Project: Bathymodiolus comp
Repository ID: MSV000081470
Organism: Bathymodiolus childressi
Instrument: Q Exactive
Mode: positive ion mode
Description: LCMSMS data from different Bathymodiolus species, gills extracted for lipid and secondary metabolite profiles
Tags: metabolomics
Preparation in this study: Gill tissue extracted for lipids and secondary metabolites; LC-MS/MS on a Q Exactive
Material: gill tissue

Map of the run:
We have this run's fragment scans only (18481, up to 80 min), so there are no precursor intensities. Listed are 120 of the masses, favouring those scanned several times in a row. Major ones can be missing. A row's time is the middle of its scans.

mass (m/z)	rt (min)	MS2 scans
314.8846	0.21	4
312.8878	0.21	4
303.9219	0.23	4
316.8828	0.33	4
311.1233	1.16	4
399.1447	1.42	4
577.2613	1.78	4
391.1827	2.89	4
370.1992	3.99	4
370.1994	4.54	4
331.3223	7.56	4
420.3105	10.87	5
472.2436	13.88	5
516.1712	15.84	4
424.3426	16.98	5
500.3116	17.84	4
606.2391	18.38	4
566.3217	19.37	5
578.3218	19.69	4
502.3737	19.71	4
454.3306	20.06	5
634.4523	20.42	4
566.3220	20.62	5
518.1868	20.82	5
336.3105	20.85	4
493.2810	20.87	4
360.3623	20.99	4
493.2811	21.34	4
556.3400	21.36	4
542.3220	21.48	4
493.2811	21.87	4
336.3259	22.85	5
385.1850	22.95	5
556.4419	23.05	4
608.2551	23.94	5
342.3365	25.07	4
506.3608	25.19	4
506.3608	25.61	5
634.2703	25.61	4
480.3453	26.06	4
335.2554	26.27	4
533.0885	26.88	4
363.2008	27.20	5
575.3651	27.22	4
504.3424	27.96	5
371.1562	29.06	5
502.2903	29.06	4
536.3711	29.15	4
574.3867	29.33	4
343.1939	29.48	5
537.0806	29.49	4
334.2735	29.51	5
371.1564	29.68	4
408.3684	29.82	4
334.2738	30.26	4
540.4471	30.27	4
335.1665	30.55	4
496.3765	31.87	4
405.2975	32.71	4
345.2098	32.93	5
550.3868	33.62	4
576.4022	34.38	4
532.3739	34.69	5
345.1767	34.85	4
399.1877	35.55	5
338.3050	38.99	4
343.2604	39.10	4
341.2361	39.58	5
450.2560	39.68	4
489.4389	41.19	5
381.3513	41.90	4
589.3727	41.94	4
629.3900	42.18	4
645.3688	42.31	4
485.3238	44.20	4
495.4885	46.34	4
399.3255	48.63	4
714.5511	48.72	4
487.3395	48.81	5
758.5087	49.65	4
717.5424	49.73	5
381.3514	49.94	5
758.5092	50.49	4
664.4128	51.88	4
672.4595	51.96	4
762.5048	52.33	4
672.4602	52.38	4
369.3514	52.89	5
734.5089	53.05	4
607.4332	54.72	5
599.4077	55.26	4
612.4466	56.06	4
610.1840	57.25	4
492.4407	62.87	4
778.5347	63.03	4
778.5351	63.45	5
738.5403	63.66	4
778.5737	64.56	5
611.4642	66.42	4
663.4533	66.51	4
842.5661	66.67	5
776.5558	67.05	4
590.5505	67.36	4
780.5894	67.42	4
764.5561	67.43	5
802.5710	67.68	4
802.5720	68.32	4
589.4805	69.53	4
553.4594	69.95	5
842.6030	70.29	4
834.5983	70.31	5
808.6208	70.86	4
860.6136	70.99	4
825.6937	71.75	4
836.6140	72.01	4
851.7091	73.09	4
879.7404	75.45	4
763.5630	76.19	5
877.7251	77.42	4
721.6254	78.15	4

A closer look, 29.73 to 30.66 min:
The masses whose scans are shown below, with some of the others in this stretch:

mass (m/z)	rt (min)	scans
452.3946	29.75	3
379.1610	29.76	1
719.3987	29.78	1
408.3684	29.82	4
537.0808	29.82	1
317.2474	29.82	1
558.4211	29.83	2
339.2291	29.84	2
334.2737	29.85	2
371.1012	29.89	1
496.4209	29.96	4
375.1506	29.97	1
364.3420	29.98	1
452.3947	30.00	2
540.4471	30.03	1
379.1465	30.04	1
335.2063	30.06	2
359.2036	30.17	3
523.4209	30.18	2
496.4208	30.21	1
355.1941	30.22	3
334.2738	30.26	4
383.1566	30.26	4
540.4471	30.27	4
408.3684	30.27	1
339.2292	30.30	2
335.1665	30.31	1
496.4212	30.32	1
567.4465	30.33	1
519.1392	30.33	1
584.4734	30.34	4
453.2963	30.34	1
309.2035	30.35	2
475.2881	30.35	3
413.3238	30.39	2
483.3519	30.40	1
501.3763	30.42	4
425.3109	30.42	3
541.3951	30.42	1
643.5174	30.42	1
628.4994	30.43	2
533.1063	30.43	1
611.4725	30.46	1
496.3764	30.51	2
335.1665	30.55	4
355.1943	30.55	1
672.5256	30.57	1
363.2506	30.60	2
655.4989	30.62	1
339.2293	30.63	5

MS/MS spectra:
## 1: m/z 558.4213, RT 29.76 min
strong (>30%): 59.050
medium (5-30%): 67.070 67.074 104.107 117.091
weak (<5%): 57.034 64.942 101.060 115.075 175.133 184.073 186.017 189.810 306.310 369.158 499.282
[M+NH4]+ of C27H56O10; best candidate, uncertain: PPG (9), CC(O)COC(C)COC(C)COC(C)COC(C)COC(C)COC(C)COC(C)COC(C)CO. Estimated probability 0.57.
Ranked candidates for C27H56O10 [M+NH4]+: 57% PPG (9), CC(O)COC(C)COC(C)COC(C)COC(C)COC(C)COC(C)COC(C)COC(C)CO; 43% none of these
Peak assignments: 117.091: C6H13O2+; 59.050: C3H7O+

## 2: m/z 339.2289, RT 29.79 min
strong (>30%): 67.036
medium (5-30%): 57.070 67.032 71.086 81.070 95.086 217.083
Ion formula C21H32NaO2+; adduct and structure open. This ion alone may not settle the call.

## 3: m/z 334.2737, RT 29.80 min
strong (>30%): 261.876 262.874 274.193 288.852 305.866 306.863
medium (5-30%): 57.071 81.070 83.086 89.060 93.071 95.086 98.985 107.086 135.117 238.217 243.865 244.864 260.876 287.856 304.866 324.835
Tentative composition C21H36NO2+. This ion alone may not settle the call. Much of the strong signal is not assigned to this ion.

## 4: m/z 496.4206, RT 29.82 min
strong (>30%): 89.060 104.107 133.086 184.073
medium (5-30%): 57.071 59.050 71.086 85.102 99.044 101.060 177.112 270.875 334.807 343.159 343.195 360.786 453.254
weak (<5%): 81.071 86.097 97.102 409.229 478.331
Low-mass fragments fit 104.107 C5H14NO+, 101.060 C5H9O2+, 99.044 C5H7O2+, 89.060 C4H9O2+, 85.102 C6H13+, 71.086 C5H11+, 59.050 C3H7O+, 57.071 C4H9+. Commonly read as 104.107 (choline), 89.060 (polyethylene glycol unit), though other structures fit.

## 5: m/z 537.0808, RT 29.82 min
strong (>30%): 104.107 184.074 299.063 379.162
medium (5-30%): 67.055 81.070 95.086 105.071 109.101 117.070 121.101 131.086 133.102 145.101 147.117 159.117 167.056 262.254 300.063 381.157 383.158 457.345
Low-mass fragments fit 159.117 C12H15+, 147.117 C11H15+, 133.102 C10H13+, 131.086 C10H11+, 121.101 C9H13+, 117.070 C9H9+, 109.101 C8H13+, 105.071 C8H9+, 104.107 C5H14NO+, 95.086 C7H11+, 81.070 C6H9+, 67.055 C5H7+. Commonly read as 104.107 (choline), though other structures fit.

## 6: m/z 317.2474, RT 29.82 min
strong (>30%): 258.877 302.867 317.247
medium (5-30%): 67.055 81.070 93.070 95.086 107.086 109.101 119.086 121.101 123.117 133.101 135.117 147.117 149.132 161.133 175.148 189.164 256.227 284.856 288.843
Ion C21H33O2+, likely [M+H]+ of C21H32O2; structure open. Estimated probability 0.79.
Peak assignments: 317.247: C21H33O2+ (precursor); 189.164: C14H21+; 175.148: C13H19+; 161.133: C12H17+; 149.132: C11H17+; 147.117: C11H15+; 135.117: C10H15+; 133.101: C10H13+; 123.117: C9H15+; 121.101: C9H13+; 119.086: C9H11+; 109.101: C8H13+; 107.086: C8H11+; 95.086: C7H11+; 93.070: C7H9+; 81.070: C6H9+; 67.055: C5H7+

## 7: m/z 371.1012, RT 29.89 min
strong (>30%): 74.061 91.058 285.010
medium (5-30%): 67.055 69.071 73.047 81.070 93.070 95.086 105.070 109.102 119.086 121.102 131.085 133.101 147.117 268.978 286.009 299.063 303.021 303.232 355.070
Likely metal adduct ion. Estimated probability 0.95.

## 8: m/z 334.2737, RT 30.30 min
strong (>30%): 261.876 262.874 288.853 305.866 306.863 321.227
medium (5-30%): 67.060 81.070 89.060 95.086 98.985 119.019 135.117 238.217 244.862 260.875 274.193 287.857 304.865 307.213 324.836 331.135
Low-mass fragments fit 135.117 C10H15+, 95.086 C7H11+, 89.060 C4H9O2+, 81.070 C6H9+.

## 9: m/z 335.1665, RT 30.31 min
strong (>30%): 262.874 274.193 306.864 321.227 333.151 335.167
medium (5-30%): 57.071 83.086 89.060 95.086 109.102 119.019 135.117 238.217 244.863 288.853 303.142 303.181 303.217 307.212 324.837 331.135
Precursor loses CH4O to 303.142. Low-mass fragments fit 135.117 C10H15+, 109.102 C8H13+, 95.086 C7H11+, 89.060 C4H9O2+, 83.086 C6H11+. Commonly read as 89.060 (polyethylene glycol unit), though other structures fit.

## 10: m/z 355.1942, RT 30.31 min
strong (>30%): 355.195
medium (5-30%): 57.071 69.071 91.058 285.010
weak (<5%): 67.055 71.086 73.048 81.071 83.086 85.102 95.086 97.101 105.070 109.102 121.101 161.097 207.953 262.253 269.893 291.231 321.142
Low-mass fragments fit 121.101 C9H13+, 109.102 C8H13+, 105.070 C8H9+, 97.101 C7H13+, 95.086 C7H11+, 85.102 C6H13+, 83.086 C6H11+, 81.071 C6H9+, 71.086 C5H11+, 69.071 C5H9+, 67.055 C5H7+.

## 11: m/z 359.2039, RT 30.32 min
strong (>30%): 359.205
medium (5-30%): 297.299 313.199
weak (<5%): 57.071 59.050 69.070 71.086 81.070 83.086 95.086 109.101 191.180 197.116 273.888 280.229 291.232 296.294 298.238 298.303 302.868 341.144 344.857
Tentative composition C16H32NaO7+. The call may need more than this one scan.

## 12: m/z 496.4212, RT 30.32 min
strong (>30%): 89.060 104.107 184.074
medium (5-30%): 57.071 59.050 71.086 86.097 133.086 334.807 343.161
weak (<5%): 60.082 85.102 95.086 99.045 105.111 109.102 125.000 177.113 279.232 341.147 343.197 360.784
Low-mass fragments fit 133.086 C6H13O3+, 104.107 C5H14NO+, 89.060 C4H9O2+, 86.097 C5H12N+, 71.086 C5H11+, 59.050 C3H7O+. Commonly read as 133.086 (polyethylene glycol unit), 104.107 (choline), 89.060 (polyethylene glycol unit), though other structures fit.

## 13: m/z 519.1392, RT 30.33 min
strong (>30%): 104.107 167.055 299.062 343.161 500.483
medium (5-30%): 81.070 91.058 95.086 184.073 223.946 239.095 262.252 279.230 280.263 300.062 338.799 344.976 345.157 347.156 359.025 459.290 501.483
Likely metal adduct ion. Estimated probability 0.80.

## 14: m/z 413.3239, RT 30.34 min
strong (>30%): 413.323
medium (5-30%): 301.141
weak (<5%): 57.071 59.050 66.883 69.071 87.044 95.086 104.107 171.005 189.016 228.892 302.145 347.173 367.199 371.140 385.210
Ion formula C22H46NaO5+; adduct and structure open. This ion alone may not settle the call.

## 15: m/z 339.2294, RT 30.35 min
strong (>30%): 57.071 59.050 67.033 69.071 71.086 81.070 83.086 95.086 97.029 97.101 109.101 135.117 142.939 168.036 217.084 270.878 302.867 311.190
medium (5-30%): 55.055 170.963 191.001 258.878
Low-mass fragments fit 135.117 C10H15+, 109.101 C8H13+, 97.101 C7H13+, 97.029 C5H5O2+, 95.086 C7H11+, 83.086 C6H11+, 81.070 C6H9+, 71.086 C5H11+, 69.071 C5H9+, 59.050 C3H7O+, 57.071 C4H9+.

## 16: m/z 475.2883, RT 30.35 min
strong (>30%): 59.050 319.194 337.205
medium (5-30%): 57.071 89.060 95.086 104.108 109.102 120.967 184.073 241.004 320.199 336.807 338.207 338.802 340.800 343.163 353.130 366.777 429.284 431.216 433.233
Precursor loses CH2O2 to 429.284. Low-mass fragments fit 109.102 C8H13+, 104.108 C5H14NO+, 95.086 C7H11+, 89.060 C4H9O2+. Commonly read as 89.060 (polyethylene glycol unit), though other structures fit.

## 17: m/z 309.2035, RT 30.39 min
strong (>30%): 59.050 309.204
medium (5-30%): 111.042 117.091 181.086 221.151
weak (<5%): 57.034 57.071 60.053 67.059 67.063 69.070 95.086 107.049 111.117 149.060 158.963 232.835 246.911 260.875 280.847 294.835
[M+Na]+ of C16H30O4; best candidate, uncertain: 2,2,4-Trimethyl-1,3-pentadienol diisobutyrate, CC(C)C(=O)OCC(C)(C)C(OC(=O)C(C)C)C(C)C. Estimated probability 0.52.
Ranked candidates for C16H30O4 [M+Na]+: 52% 2,2,4-Trimethyl-1,3-pentadienol diisobutyrate, CC(C)C(=O)OCC(C)(C)C(OC(=O)C(C)C)C(C)C; 48% none of these
Peak assignments: 309.204: C16H30NaO4+ (precursor); 117.091: C6H13O2+; 111.117: C8H15+; 111.042: C4H8NaO2+; 59.050: C3H7O+; 57.034: C3H5O+

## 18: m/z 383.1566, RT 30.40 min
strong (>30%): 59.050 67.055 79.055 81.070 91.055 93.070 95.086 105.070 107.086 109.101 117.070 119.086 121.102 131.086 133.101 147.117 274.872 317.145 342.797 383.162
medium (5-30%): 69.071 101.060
Precursor loses C12H20O10 to 59.050. Low-mass fragments fit 133.101 C10H13+, 131.086 C10H11+, 121.102 C9H13+, 119.086 C9H11+, 117.070 C9H9+, 109.101 C8H13+, 107.086 C8H11+, 105.070 C8H9+, 101.060 C5H9O2+, 95.086 C7H11+, 93.070 C7H9+, 91.055 C7H7+, 81.070 C6H9+, 79.055 C6H7+, 69.071 C5H9+, 67.055 C5H7+. Commonly read as 91.055 (benzyl or tropylium), though other structures fit.

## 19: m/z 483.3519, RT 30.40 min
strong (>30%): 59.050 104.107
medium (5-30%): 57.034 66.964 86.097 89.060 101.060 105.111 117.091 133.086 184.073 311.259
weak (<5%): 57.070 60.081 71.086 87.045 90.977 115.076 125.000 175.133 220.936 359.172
[M+H]+ of C24H50O9; a weak lead is CC(O)COC(C)COC(C)COC(C)COCC(C)OCC(C)OCC(C)OCC(C)O or something close to it. Estimated probability 0.50.
Peak assignments: 133.086: C6H13O3+; 117.091: C6H13O2+; 101.060: C5H9O2+; 89.060: C4H9O2+; 59.050: C3H7O+; 57.034: C3H5O+

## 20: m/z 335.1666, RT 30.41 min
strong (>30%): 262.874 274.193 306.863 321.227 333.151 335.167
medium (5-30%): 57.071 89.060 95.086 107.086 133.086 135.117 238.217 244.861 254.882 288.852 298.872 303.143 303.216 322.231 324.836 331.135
Low-mass fragments fit 135.117 C10H15+, 133.086 C6H13O3+, 107.086 C8H11+, 95.086 C7H11+, 89.060 C4H9O2+. Commonly read as 89.060 (polyethylene glycol unit), though other structures fit.

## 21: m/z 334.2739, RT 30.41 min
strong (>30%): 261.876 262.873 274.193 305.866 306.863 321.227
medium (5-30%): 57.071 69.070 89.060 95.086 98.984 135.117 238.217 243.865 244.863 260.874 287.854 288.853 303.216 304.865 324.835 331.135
Low-mass fragments fit 135.117 C10H15+, 95.086 C7H11+, 89.060 C4H9O2+, 69.070 C5H9+, 57.071 C4H9+.

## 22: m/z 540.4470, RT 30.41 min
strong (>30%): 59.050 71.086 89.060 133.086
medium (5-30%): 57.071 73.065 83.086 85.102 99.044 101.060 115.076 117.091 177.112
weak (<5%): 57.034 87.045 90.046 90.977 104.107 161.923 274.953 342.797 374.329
[M+NH4]+ of C28H58O8; a weak lead is CCCCCCCCCCCCCCOCCOCCOCCOCCOCCOCCOCCO or something close to it. Estimated probability 0.52.
Ranked candidates for C28H58O8 [M+NH4]+: 29% CCCCCCCCCCCCCCOCCOCCOCCOCCOCCOCCOCCO; 17% CCCCCCCCCCCCOCC(C)OCC(C)OCCOCCOCCOCCOCCO; 10% CCCCCCCCCCCCCOCC(C)OCCOCCOCCOCCOCCOCCO; 44% none of these
Peak assignments: 117.091: C6H13O2+; 115.076: C6H11O2+; 101.060: C5H9O2+; 99.044: C5H7O2+; 85.102: C6H13+; 83.086: C6H11+; 73.065: C4H9O+; 71.086: C5H11+; 59.050: C3H7O+; 57.071: C4H9+; 57.034: C3H5O+

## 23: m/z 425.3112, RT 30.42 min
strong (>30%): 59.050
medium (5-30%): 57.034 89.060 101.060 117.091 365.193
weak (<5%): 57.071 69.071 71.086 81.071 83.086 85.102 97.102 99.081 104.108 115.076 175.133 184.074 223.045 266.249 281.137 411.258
Likely PPG (7), CC(O)COC(C)COC(C)COC(C)COC(C)COC(C)COC(C)CO (C21H44O8, [M+H]+). Estimated probability 0.71.
Ranked candidates for C21H44O8 [M+H]+: 71% PPG (7), CC(O)COC(C)COC(C)COC(C)COC(C)COC(C)COC(C)CO; 29% none of these
Peak assignments: 117.091: C6H13O2+; 101.060: C5H9O2+; 89.060: C4H9O2+ from *COC(C)CO; 59.050: C3H7O+; 57.034: C3H5O+

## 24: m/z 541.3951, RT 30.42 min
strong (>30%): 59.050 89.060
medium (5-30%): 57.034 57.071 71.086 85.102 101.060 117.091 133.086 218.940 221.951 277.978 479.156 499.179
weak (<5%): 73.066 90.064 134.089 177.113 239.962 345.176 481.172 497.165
Likely PPG (9), CC(O)COC(C)COC(C)COC(C)COC(C)COC(C)COC(C)COC(C)COC(C)CO or a close isomer (C27H56O10, [M+H]+). Estimated probability 0.77.
Ranked candidates for C27H56O10 [M+H]+: 49% PPG (9), CC(O)COC(C)COC(C)COC(C)COC(C)COC(C)COC(C)COC(C)COC(C)CO; 51% none of these
Peak assignments: 133.086: C6H13O3+; 117.091: C6H13O2+; 101.060: C5H9O2+; 89.060: C4H9O2+; 85.102: C6H13+; 71.086: C5H11+; 59.050: C3H7O+; 57.071: C4H9+; 57.034: C3H5O+

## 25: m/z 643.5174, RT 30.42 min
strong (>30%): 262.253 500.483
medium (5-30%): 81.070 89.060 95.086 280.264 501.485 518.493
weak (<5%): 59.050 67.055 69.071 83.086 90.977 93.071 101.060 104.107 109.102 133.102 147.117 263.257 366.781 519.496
[M+H]+ of C36H71N2O5P; a weak lead is CCCCCCCCCC=CCCC=CC(O)C(COP(=O)(O)CCN)NC(=O)CCCCCCCCCCCCCCC or something close to it. Estimated probability 0.52.
Ranked candidates for C36H71N2O5P [M+H]+: 38% CCCCCCCCCC=CCCC=CC(O)C(COP(=O)(O)CCN)NC(=O)CCCCCCCCCCCCCCC; 62% none of these
Peak assignments: 500.483: C34H62NO+; 280.264: C18H34NO+; 262.253: C18H32N+; 95.086: C7H11+; 81.070: C6H9+

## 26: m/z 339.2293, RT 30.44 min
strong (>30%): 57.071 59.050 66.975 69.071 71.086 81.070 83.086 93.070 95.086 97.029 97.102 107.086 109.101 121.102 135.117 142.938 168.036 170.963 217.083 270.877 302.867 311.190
Low-mass fragments fit 135.117 C10H15+, 121.102 C9H13+, 109.101 C8H13+, 107.086 C8H11+, 97.102 C7H13+, 97.029 C5H5O2+, 95.086 C7H11+, 93.070 C7H9+, 83.086 C6H11+, 81.070 C6H9+, 71.086 C5H11+, 69.071 C5H9+, 59.050 C3H7O+.

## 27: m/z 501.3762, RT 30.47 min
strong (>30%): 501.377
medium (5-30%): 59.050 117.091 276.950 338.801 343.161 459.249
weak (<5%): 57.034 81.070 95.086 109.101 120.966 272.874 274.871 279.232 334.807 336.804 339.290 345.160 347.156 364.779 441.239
Tentative composition C26H54NaO7+. This ion alone may not settle the call.

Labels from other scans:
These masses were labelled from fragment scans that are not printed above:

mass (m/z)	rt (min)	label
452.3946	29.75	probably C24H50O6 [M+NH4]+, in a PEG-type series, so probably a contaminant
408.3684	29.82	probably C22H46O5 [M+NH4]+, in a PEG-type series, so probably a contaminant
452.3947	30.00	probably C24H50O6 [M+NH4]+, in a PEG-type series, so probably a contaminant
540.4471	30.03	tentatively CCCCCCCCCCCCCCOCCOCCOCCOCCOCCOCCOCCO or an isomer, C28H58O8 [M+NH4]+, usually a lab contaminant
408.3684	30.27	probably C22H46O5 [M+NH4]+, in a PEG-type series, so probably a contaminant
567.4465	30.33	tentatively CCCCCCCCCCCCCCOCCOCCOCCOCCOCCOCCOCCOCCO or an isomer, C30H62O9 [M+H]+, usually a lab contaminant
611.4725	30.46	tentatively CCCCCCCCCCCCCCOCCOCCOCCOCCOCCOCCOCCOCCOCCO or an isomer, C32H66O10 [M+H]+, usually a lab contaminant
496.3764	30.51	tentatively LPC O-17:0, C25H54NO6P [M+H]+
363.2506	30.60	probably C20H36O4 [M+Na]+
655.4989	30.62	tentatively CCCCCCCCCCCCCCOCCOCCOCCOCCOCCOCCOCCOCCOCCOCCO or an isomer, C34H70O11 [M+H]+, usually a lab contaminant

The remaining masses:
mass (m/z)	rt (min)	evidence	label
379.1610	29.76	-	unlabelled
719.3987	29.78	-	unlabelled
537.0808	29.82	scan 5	unlabelled
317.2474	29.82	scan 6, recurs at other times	probably C21H32O2 [M+H]+ (perhaps background, or a peak's tail)
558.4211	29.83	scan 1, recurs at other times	tentatively PPG (9), C27H56O10 [M+NH4]+, usually a lab contaminant (perhaps background, or a peak's tail)
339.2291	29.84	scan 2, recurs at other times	probably C21H32NaO2+ (perhaps background, or a peak's tail)
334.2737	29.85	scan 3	tentatively C21H36NO2+ (the spectrum may be mixed)
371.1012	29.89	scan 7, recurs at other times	probably a metal adduct ion (perhaps background, or a peak's tail)
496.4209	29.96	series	likely a PEG-type polymer or detergent, one of a series with steps of C2H4O
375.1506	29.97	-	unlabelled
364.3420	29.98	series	likely a PEG-type polymer or detergent, one of a series with steps of C2H4O
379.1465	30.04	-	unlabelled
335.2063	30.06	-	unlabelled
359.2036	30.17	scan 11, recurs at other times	tentatively C16H32NaO7+ (perhaps background, or a peak's tail)
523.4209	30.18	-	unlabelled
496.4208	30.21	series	likely a PEG-type polymer or detergent, one of a series with steps of C2H4O
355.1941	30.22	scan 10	unlabelled
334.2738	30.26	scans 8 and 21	unlabelled
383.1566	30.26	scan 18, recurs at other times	unlabelled (perhaps background, or a peak's tail)
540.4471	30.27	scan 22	tentatively CCCCCCCCCCCCCCOCCOCCOCCOCCOCCOCCOCCO or an isomer, C28H58O8 [M+NH4]+, usually a lab contaminant
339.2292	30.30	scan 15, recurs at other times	unlabelled (perhaps background, or a peak's tail)
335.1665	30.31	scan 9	unlabelled
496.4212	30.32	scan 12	unlabelled
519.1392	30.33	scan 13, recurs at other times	probably a metal adduct ion (perhaps background, or a peak's tail)
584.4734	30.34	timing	probably [M+NH4]+ of the molecule that gives 567.4465 (tentatively CCCCCCCCCCCCCCOCCOCCOCCOCCOCCOCCOCCOCCO or an isomer), usually a lab contaminant
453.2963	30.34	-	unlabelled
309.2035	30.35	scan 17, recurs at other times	tentatively 2,2,4-Trimethyl-1,3-pentadienol diisobutyrate, C16H30O4 [M+Na]+, usually a lab contaminant (perhaps background, or a peak's tail)
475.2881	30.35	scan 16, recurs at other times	unlabelled (perhaps background, or a peak's tail)
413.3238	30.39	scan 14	probably C22H46NaO5+
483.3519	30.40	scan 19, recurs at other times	tentatively CC(O)COC(C)COC(C)COC(C)COCC(C)OCC(C)OCC(C)OCC(C)O or an isomer, C24H50O9 [M+H]+ (perhaps background, or a peak's tail)
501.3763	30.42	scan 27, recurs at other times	tentatively C26H54NaO7+ (perhaps background, or a peak's tail)
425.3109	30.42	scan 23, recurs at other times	likely PPG (7), C21H44O8 [M+H]+, usually a lab contaminant (perhaps background, or a peak's tail)
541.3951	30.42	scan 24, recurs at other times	likely PPG (9) or an isomer, C27H56O10 [M+H]+, usually a lab contaminant (perhaps background, or a peak's tail)
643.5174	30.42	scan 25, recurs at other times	tentatively CCCCCCCCCC=CCCC=CC(O)C(COP(=O)(O)CCN)NC(=O)CCCCCCCCCCCCCCC or an isomer, C36H71N2O5P [M+H]+ (perhaps background, or a peak's tail)
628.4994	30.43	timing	probably [M+NH4]+ of the molecule that gives 611.4725 (tentatively CCCCCCCCCCCCCCOCCOCCOCCOCCOCCOCCOCCOCCOCCO or an isomer), usually a lab contaminant
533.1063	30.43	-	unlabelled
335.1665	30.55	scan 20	unlabelled
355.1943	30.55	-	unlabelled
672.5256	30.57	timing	probably [M+NH4]+ of the molecule that gives 655.4989 (C34H70O11), usually a lab contaminant
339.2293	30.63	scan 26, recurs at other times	unlabelled (perhaps background, or a peak's tail)

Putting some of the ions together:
- At 30.33 min, 2 masses probably come from one molecule, tentatively CCCCCCCCCCCCCCOCCOCCOCCOCCOCCOCCOCCOCCO or an isomer (C30H62O9), usually a lab contaminant: 567.4465 [M+H]+ and 584.4734 [M+NH4]+.
- At 30.46 min, 2 masses probably come from one molecule, tentatively CCCCCCCCCCCCCCOCCOCCOCCOCCOCCOCCOCCOCCOCCO or an isomer (C32H66O10), usually a lab contaminant: 611.4725 [M+H]+ and 628.4994 [M+NH4]+.
- At 30.62 min, 2 masses probably come from one molecule, tentatively CCCCCCCCCCCCCCOCCOCCOCCOCCOCCOCCOCCOCCOCCOCCO or an isomer (C34H70O11), usually a lab contaminant: 655.4989 [M+H]+ and 672.5256 [M+NH4]+.